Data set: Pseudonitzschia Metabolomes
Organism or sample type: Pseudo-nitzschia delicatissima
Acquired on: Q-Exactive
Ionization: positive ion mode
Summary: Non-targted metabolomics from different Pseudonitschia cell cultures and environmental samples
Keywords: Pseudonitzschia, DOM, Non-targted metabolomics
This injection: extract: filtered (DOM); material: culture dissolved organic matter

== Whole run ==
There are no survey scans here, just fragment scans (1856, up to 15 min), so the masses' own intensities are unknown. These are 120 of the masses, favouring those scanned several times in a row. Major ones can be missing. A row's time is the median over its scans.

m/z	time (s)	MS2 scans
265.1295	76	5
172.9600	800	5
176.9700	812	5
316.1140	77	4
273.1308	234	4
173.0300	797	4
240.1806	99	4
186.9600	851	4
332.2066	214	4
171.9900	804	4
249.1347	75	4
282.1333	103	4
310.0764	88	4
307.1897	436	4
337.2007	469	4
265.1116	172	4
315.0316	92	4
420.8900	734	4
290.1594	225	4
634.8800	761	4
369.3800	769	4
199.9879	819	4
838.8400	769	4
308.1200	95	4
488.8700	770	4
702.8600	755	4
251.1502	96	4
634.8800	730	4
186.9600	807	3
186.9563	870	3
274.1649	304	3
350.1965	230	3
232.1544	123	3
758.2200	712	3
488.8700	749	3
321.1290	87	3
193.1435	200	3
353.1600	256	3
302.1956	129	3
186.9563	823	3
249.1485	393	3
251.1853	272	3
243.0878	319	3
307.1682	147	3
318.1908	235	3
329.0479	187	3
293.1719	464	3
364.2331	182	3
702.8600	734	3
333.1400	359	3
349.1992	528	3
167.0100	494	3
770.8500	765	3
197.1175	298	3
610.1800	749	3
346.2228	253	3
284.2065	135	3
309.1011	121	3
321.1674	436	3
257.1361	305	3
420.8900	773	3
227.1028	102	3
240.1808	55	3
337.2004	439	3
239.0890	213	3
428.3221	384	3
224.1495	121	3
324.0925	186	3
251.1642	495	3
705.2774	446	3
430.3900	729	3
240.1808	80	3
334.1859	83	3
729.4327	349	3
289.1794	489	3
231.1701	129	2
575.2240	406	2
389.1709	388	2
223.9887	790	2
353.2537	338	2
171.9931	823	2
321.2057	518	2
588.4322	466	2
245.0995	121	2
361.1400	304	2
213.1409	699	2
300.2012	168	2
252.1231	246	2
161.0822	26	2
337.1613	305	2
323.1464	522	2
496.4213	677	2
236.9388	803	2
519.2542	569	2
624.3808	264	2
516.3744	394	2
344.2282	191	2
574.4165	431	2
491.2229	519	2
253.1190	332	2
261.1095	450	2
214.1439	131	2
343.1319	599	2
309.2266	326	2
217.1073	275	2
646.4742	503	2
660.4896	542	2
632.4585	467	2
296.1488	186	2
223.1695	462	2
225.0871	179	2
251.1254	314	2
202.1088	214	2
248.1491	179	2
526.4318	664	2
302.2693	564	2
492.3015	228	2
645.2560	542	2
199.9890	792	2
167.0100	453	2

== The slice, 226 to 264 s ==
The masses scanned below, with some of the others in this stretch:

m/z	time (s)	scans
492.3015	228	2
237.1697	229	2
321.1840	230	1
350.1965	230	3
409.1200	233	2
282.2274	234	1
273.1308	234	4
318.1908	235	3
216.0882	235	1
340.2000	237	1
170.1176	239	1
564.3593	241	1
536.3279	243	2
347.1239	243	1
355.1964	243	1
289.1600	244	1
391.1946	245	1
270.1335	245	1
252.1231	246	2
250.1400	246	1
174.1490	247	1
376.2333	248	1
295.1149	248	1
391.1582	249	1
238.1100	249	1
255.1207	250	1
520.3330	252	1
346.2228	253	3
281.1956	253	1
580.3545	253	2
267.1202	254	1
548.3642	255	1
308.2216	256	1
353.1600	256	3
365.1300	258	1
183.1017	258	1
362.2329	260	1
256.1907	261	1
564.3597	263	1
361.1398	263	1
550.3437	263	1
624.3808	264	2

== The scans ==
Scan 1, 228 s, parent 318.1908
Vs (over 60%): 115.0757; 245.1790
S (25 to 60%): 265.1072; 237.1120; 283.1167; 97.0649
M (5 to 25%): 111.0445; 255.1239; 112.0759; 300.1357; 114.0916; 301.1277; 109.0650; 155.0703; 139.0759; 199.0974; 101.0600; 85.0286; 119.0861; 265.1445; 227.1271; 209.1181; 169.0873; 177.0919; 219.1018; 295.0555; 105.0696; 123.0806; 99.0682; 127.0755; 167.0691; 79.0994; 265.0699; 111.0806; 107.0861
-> Best ion formula, uncertain: C15H28NO6+. A better scan would help confirm this. (p = 0.82).
Fragment ions:
85.0286 = C4H5O2+
97.0649 = C6H9O+
101.0600 = C5H9O2+
105.0696 = C8H9+
107.0861 = C8H11+
109.0650 = C7H9O+
111.0445 = C6H7O2+
111.0806 = C7H11O+
112.0759 = C6H10NO+
114.0916 = C6H12NO+
115.0757 = C6H11O2+
119.0861 = C9H11+
123.0806 = C8H11O+
127.0755 = C7H11O2+
139.0759 = C8H11O2+
155.0703 = C8H11O3+
199.0974 = C10H15O4+
209.1181 = C12H17O3+
219.1018 = C13H15O3+
227.1271 = C12H19O4+ loss of C3H9NO2
237.1120 = C13H17O4+
255.1239 = C13H19O5+
265.1445 = C15H21O4+ loss of 2 H2O + NH3

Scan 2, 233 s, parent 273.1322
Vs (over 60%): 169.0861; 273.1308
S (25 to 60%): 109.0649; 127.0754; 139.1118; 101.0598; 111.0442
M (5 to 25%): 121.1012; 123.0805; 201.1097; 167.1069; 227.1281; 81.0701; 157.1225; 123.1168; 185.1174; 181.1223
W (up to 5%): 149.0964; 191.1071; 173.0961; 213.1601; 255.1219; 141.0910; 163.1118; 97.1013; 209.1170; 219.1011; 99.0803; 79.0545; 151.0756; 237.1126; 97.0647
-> Mass differences fit C6H10O4 to 127.0754. Ranked ion formulas (unconfirmed): C13H21O6+ 0.86. If right, neutral C13H20O6, [M+H]+. Under C13H21O6+: assigned ions: 227.1281 C12H19O4+, 191.1071 C12H15O2+, 185.1174 C10H17O3+, 181.1223 C11H17O2+, 169.0861 C9H13O3+, 167.1069 C10H15O2+, 157.1225 C9H17O2+, 149.0964 C10H13O+, 139.1118 C9H15O+, 127.0754 C7H11O2+, 123.1168 C9H15+, 123.0805 C8H11O+, 121.1012 C9H13+, 111.0442 C6H7O2+, 109.0649 C7H9O+, 101.0598 C5H9O2+, 81.0701 C6H9+. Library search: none.

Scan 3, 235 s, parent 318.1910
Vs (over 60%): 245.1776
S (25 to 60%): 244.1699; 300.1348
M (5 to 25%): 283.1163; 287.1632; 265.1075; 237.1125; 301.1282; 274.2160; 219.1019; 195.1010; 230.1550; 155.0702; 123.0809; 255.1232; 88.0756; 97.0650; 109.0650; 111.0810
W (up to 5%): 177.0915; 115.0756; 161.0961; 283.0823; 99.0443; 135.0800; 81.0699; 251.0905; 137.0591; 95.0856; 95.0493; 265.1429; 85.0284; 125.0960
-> Composition C15H28NO6+; not identified further. A better scan would help confirm this.

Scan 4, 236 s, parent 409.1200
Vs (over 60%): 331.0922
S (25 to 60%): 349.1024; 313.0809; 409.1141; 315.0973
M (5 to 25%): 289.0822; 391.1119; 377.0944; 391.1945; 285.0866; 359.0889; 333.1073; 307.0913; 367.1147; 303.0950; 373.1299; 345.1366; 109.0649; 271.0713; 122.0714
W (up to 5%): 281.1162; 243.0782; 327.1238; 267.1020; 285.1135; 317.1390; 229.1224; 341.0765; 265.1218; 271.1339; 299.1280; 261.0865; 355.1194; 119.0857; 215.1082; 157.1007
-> Mass differences fit CH4O to 377.0944. Small ions: 122.0714 C6H8N3+, 109.0649 C7H9O+. Ranked ion formulas (unconfirmed): C16H22N2NaO9+ 0.29. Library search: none.

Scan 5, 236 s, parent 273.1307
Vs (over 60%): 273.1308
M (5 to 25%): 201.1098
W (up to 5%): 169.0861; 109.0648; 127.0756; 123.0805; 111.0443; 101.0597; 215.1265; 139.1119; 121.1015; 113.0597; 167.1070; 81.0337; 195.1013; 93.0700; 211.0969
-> C11H22NaO6+; most likely C11H22O6 as [M+Na]+. No structure assigned. (p = 0.76). Class: Carboxylic acids and derivatives.
Fragment ions:
81.0337 = C5H5O+
93.0700 = C7H9+
101.0597 = C5H9O2+
109.0648 = C7H9O+
111.0443 = C6H7O2+
113.0597 = C6H9O2+
121.1015 = C9H13+
123.0805 = C8H11O+
127.0756 = C7H11O2+
139.1119 = C9H15O+
167.1070 = C10H15O2+
169.0861 = C9H13O3+
195.1013 = C11H15O3+
201.1098 = C8H18NaO4+ loss of C3H4O2
215.1265 = C9H20NaO4+ loss of C2H2O2
273.1308 = C11H22NaO6+ precursor

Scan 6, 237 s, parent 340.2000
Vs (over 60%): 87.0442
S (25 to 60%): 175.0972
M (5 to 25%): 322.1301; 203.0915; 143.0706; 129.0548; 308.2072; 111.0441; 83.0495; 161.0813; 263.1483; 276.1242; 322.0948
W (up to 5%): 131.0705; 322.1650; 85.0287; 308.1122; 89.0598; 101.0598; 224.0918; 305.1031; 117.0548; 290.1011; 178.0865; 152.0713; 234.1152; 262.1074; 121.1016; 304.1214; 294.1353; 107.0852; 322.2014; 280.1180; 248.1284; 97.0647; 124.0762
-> Small ions: 129.0548 C6H9O3+, 111.0441 C6H7O2+, 87.0442 C4H7O2+, 83.0495 C5H7O+. No confident formula. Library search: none.

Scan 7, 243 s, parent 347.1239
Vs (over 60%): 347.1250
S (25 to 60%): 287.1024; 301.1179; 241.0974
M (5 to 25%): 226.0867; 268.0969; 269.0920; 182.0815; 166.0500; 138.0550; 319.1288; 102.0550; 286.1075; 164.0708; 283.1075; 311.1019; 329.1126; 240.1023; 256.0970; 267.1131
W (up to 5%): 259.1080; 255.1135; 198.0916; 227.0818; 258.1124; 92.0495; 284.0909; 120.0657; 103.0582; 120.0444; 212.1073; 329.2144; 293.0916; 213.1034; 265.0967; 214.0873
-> C17H19N2O6+; most likely C17H18N2O6 as [M+H]+. No structure assigned. (p = 0.81).
Fragment ions:
92.0495 = C6H6N+
102.0550 = C4H8NO2+
120.0444 = C7H6NO+
120.0657 = C4H10NO3+
138.0550 = C7H8NO2+
164.0708 = C9H10NO2+
166.0500 = C8H8NO3+
182.0815 = C9H12NO3+
198.0916 = C13H12NO+
212.1073 = C14H14NO+
213.1034 = C13H13N2O+
214.0873 = C13H12NO2+
226.0867 = C14H12NO2+
227.0818 = C13H11N2O2+
240.1023 = C15H14NO2+
241.0974 = C14H13N2O2+
255.1135 = C15H15N2O2+ loss of C2H4O4
256.0970 = C15H14NO3+ loss of C2H5NO3
258.1124 = C15H16NO3+ loss of C2H3NO3
259.1080 = C14H15N2O3+ loss of C3H4O3
265.0967 = C16H13N2O2+
267.1131 = C16H15N2O2+ loss of CH4O4
268.0969 = C16H14NO3+ loss of CH5NO3
269.0920 = C15H13N2O3+ loss of C2H6O3
283.1075 = C16H15N2O3+ loss of CH2O2 + H2O
284.0909 = C16H14NO4+ loss of CH5NO2
286.1075 = C16H16NO4+ loss of CH3NO2
287.1024 = C15H15N2O4+ loss of C2H4O2
293.0916 = C17H13N2O3+ loss of 3 H2O
301.1179 = C16H17N2O4+ loss of CH2O2
311.1019 = C17H15N2O4+ loss of 2 H2O
319.1288 = C16H19N2O5+ loss of CO
329.1126 = C17H17N2O5+ loss of H2O
347.1250 = C17H19N2O6+ precursor

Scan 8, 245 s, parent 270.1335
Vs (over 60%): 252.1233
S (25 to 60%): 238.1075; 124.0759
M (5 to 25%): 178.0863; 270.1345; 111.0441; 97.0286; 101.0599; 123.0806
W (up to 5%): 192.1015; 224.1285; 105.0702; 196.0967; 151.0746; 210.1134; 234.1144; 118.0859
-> C13H20NO5+; most likely C13H19NO5 as [M+H]+. No structure assigned. (p = 0.86).
Fragment ions:
97.0286 = C5H5O2+
101.0599 = C5H9O2+
111.0441 = C6H7O2+
123.0806 = C8H11O+
124.0759 = C7H10NO+
178.0863 = C10H12NO2+ loss of C3H8O3
192.1015 = C11H14NO2+ loss of C2H6O3
238.1075 = C12H16NO4+ loss of CH4O
252.1233 = C13H18NO4+ loss of H2O
270.1345 = C13H20NO5+ precursor

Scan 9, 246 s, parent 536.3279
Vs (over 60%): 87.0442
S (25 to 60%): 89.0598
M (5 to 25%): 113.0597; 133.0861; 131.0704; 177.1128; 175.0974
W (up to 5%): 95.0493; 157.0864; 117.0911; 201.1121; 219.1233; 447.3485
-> C22H50NO13+; most likely C22H46O13 as [M+NH4]+. No structure assigned. (p = 0.84). Class: Organooxygen compounds.
Fragment ions:
87.0442 = C4H7O2+
89.0598 = C4H9O2+
95.0493 = C6H7O+
113.0597 = C6H9O2+
131.0704 = C6H11O3+
133.0861 = C6H13O3+
157.0864 = C8H13O3+
175.0974 = C8H15O4+
177.1128 = C8H17O4+

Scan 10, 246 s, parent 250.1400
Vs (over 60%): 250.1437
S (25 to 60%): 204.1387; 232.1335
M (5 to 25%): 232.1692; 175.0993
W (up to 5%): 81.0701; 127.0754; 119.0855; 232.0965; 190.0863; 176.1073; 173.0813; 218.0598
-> Small ions: 127.0754 C7H11O2+, 81.0701 C6H9+. No confident formula. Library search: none.

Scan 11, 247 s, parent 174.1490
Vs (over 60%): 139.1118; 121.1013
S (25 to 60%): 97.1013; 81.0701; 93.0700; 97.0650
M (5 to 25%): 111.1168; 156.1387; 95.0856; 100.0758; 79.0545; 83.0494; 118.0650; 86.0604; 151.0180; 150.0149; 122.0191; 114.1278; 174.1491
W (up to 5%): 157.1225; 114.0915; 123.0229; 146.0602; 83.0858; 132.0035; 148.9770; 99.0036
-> Composition C9H20NO2+; not identified further. (p = 1.00). Class: Fatty Acyls.
Fragment ions:
79.0545 = C6H7+
81.0701 = C6H9+
83.0494 = C5H7O+
86.0604 = C4H8NO+ loss of C5H12O
93.0700 = C7H9+
95.0856 = C7H11+
97.0650 = C6H9O+
97.1013 = C7H13+ loss of C2H7NO2
100.0758 = C5H10NO+ loss of C4H10O
111.1168 = C8H15+ loss of CH5NO2
114.0915 = C6H12NO+ loss of C3H8O
114.1278 = C7H16N+ loss of C2H4O2
121.1013 = C9H13+ loss of 2 H2O + NH3
139.1118 = C9H15O+ loss of H2O + NH3
156.1387 = C9H18NO+ loss of H2O
157.1225 = C9H17O2+ loss of NH3
174.1491 = C9H20NO2+ precursor

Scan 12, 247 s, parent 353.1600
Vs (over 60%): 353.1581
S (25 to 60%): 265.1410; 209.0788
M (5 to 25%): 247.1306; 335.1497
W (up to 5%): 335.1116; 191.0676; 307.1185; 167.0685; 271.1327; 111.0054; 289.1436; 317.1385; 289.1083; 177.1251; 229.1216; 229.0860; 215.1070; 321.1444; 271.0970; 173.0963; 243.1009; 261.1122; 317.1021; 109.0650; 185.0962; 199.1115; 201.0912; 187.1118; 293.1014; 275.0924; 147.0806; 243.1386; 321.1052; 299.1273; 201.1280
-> Composition C18H25O7+; not identified further. A better scan would help confirm this.

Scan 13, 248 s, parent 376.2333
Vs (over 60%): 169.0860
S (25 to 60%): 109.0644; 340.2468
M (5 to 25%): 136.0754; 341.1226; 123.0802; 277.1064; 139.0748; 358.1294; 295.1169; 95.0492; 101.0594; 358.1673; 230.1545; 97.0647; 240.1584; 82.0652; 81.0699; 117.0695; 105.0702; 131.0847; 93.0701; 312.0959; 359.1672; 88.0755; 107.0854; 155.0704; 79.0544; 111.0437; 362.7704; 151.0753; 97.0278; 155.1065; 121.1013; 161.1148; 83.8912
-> Best ion formula, uncertain: C18H34NO7+. (p = 0.63).
Fragment ions:
79.0544 = C6H7+
81.0699 = C6H9+
93.0701 = C7H9+
95.0492 = C6H7O+
97.0278 = C5H5O2+
97.0647 = C6H9O+
101.0594 = C5H9O2+
105.0702 = C8H9+
107.0854 = C8H11+
109.0644 = C7H9O+
111.0437 = C6H7O2+
117.0695 = C9H9+
121.1013 = C9H13+
123.0802 = C8H11O+
139.0748 = C8H11O2+
151.0753 = C9H11O2+
155.0704 = C8H11O3+
155.1065 = C9H15O2+
169.0860 = C9H13O3+
230.1545 = C15H20NO+

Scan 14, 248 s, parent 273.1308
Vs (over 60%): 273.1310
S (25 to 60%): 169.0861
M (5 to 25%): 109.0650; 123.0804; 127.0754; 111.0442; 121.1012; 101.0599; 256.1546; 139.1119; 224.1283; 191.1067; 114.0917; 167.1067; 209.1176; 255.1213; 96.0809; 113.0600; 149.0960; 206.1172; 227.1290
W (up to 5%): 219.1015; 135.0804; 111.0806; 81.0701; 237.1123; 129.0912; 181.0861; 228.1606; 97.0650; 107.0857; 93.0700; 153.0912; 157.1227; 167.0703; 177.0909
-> Best ion formula, uncertain: C11H22NaO6+. A better scan would help confirm this. (p = 0.77).
Fragment ions:
81.0701 = C6H9+
93.0700 = C7H9+
97.0650 = C6H9O+
101.0599 = C5H9O2+
107.0857 = C8H11+
109.0650 = C7H9O+
111.0442 = C6H7O2+
111.0806 = C7H11O+
113.0600 = C6H9O2+
121.1012 = C9H13+
123.0804 = C8H11O+
127.0754 = C7H11O2+
129.0912 = C7H13O2+
135.0804 = C9H11O+
139.1119 = C9H15O+
149.0960 = C10H13O+
153.0912 = C9H13O2+
157.1227 = C9H17O2+
167.0703 = C9H11O3+
167.1067 = C10H15O2+
169.0861 = C9H13O3+
177.0909 = C11H13O2+
181.0861 = C10H13O3+
255.1213 = C11H20NaO5+ loss of H2O
273.1310 = C11H22NaO6+ precursor

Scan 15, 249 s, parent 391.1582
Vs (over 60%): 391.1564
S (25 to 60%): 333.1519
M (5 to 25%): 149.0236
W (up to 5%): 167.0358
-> C15H28NaO10+; most likely C15H28O10 as [M+Na]+. No structure assigned. A better scan would help confirm this. (p = 0.70).
Fragment ions:
149.0236 = C8H5O3+
333.1519 = C13H26NaO8+ loss of C2H2O2
391.1564 = C15H28NaO10+ precursor
Chance of each structure for C15H28O10 [M+Na]+:
0.28 COC(=O)COCCOCCOCCOCCOCCOCC(=O)O
0.72 not listed

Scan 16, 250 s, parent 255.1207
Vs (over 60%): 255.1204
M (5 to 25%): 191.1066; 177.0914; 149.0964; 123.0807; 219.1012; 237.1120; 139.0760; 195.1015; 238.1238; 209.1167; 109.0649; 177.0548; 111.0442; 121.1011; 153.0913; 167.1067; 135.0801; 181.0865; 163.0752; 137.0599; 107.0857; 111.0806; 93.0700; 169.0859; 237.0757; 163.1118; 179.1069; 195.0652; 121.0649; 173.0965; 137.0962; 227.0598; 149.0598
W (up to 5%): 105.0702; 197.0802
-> Best ion formula, uncertain: C11H20NaO5+. Another ion of the same compound would help confirm this. (p = 0.63).
Fragment ions:
93.0700 = C7H9+
105.0702 = C8H9+
107.0857 = C8H11+
109.0649 = C7H9O+
111.0442 = C6H7O2+
111.0806 = C7H11O+
121.0649 = C8H9O+
121.1011 = C9H13+
123.0807 = C8H11O+
135.0801 = C9H11O+
137.0599 = C8H9O2+
137.0962 = C9H13O+
139.0760 = C8H11O2+
149.0598 = C9H9O2+
149.0964 = C10H13O+
153.0913 = C9H13O2+
163.0752 = C10H11O2+
163.1118 = C11H15O+
167.1067 = C10H15O2+
169.0859 = C9H13O3+
177.0914 = C11H13O2+
179.1069 = C11H15O2+
181.0865 = C10H13O3+
195.1015 = C11H15O3+
255.1204 = C11H20NaO5+ precursor

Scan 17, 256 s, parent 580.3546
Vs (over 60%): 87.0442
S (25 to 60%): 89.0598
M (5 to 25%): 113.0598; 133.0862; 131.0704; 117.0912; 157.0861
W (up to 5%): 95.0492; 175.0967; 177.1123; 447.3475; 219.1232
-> Best ion formula, uncertain: C24H54NO14+. (p = 0.66).
Fragment ions:
87.0442 = C4H7O2+
89.0598 = C4H9O2+
95.0492 = C6H7O+
113.0598 = C6H9O2+
117.0912 = C6H13O2+
131.0704 = C6H11O3+
133.0862 = C6H13O3+
157.0861 = C8H13O3+
175.0967 = C8H15O4+
177.1123 = C8H17O4+
Chance of each structure for C24H50O14 [M+NH4]+:
0.20 OCCOCCOCCOCCOCCOCCOCCOCCOCCOCCOCCOCCOO
0.04 OCCOCCOCCOCCOCCOCCOOCCOCCOCCOCCOCCOCCO
0.76 not listed

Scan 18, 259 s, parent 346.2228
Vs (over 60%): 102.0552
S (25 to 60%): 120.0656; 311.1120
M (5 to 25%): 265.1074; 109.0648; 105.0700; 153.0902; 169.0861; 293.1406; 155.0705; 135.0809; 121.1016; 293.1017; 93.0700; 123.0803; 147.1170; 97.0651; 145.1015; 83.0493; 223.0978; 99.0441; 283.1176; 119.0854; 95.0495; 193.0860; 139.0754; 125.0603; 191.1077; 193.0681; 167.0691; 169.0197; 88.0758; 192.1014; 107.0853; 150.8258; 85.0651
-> C17H32NO6+; most likely C17H31NO6 as [M+H]+. No structure assigned. (p = 0.84).
Fragment ions:
83.0493 = C5H7O+
85.0651 = C5H9O+
88.0758 = C4H10NO+
93.0700 = C7H9+
95.0495 = C6H7O+
97.0651 = C6H9O+
99.0441 = C5H7O2+
102.0552 = C4H8NO2+
105.0700 = C8H9+
107.0853 = C8H11+
109.0648 = C7H9O+
119.0854 = C9H11+
120.0656 = C4H10NO3+
121.1016 = C9H13+
123.0803 = C8H11O+
125.0603 = C7H9O2+
135.0809 = C9H11O+
139.0754 = C8H11O2+
145.1015 = C11H13+
147.1170 = C11H15+
155.0705 = C8H11O3+
169.0861 = C9H13O3+

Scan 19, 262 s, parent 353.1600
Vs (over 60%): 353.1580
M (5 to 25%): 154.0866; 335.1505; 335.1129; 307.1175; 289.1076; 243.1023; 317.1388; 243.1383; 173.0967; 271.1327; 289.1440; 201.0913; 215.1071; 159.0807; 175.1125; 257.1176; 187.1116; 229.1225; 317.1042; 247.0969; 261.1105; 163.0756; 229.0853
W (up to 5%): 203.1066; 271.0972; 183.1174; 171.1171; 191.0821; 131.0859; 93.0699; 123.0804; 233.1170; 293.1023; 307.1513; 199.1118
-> C18H25O7+; most likely C18H24O7 as [M+H]+. No structure assigned. (p = 0.82).
Fragment ions:
93.0699 = C7H9+
123.0804 = C8H11O+
131.0859 = C10H11+
159.0807 = C11H11O+
163.0756 = C10H11O2+
171.1171 = C13H15+
173.0967 = C12H13O+
175.1125 = C12H15O+
183.1174 = C14H15+
187.1116 = C13H15O+
199.1118 = C14H15O+
201.0913 = C13H13O2+
203.1066 = C13H15O2+
215.1071 = C14H15O2+
229.1225 = C15H17O2+
233.1170 = C14H17O3+
243.1023 = C15H15O3+
243.1383 = C16H19O2+
247.0969 = C14H15O4+
257.1176 = C16H17O3+
271.0972 = C16H15O4+
271.1327 = C17H19O3+
289.1076 = C16H17O5+
289.1440 = C17H21O4+ loss of CH2O2 + H2O
293.1023 = C15H17O6+ loss of C3H8O
307.1175 = C16H19O6+ loss of C2H6O
317.1388 = C18H21O5+ loss of 2 H2O
335.1505 = C18H23O6+ loss of H2O
353.1580 = C18H25O7+ precursor

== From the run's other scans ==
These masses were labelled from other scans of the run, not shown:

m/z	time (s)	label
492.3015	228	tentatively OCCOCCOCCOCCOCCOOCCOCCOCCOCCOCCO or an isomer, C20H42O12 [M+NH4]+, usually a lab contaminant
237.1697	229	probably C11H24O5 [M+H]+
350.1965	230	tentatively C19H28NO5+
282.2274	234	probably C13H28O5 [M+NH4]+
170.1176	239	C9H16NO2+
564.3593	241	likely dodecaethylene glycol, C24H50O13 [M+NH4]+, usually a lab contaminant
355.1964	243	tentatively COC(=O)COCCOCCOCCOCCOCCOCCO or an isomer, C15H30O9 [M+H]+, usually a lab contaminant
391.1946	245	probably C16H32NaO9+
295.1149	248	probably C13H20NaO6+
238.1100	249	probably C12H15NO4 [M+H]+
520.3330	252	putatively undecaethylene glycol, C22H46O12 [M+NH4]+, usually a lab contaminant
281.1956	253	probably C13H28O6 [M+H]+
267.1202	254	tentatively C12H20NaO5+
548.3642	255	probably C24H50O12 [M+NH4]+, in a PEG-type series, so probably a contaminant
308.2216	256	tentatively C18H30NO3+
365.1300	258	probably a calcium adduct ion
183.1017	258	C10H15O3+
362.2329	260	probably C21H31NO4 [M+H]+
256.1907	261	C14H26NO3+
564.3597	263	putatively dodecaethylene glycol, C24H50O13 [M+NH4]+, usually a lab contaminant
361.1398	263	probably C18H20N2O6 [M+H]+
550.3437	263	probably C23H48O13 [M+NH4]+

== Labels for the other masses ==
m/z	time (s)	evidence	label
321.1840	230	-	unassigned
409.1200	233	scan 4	unassigned
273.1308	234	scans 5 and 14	probably C11H22O6 [M+Na]+
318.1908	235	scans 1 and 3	tentatively C15H28NO6+
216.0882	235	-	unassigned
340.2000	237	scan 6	unassigned
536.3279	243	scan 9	probably C22H46O13 [M+NH4]+, in a PEG-type series, so probably a contaminant
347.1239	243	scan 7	probably C17H18N2O6 [M+H]+
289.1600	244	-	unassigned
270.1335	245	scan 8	probably C13H19NO5 [M+H]+
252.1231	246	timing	probably [M+H-H2O]+ of the molecule that gives 270.1335 (C13H19NO5)
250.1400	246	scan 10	unassigned
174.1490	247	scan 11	C9H20NO2+
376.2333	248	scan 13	tentatively C18H34NO7+
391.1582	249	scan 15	probably C15H28O10 [M+Na]+
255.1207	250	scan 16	tentatively C11H20NaO5+
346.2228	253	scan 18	probably C17H31NO6 [M+H]+
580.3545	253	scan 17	tentatively C24H54NO14+, in a PEG-type series, so probably a contaminant
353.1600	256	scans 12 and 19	probably C18H24O7 [M+H]+
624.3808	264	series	probably an ethoxylated polymer, in a series with steps of C2H4O

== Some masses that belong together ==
- At 245 s, 2 masses probably come from one molecule, C13H19NO5: 270.1335 [M+H]+ and 252.1231 [M+H-H2O]+.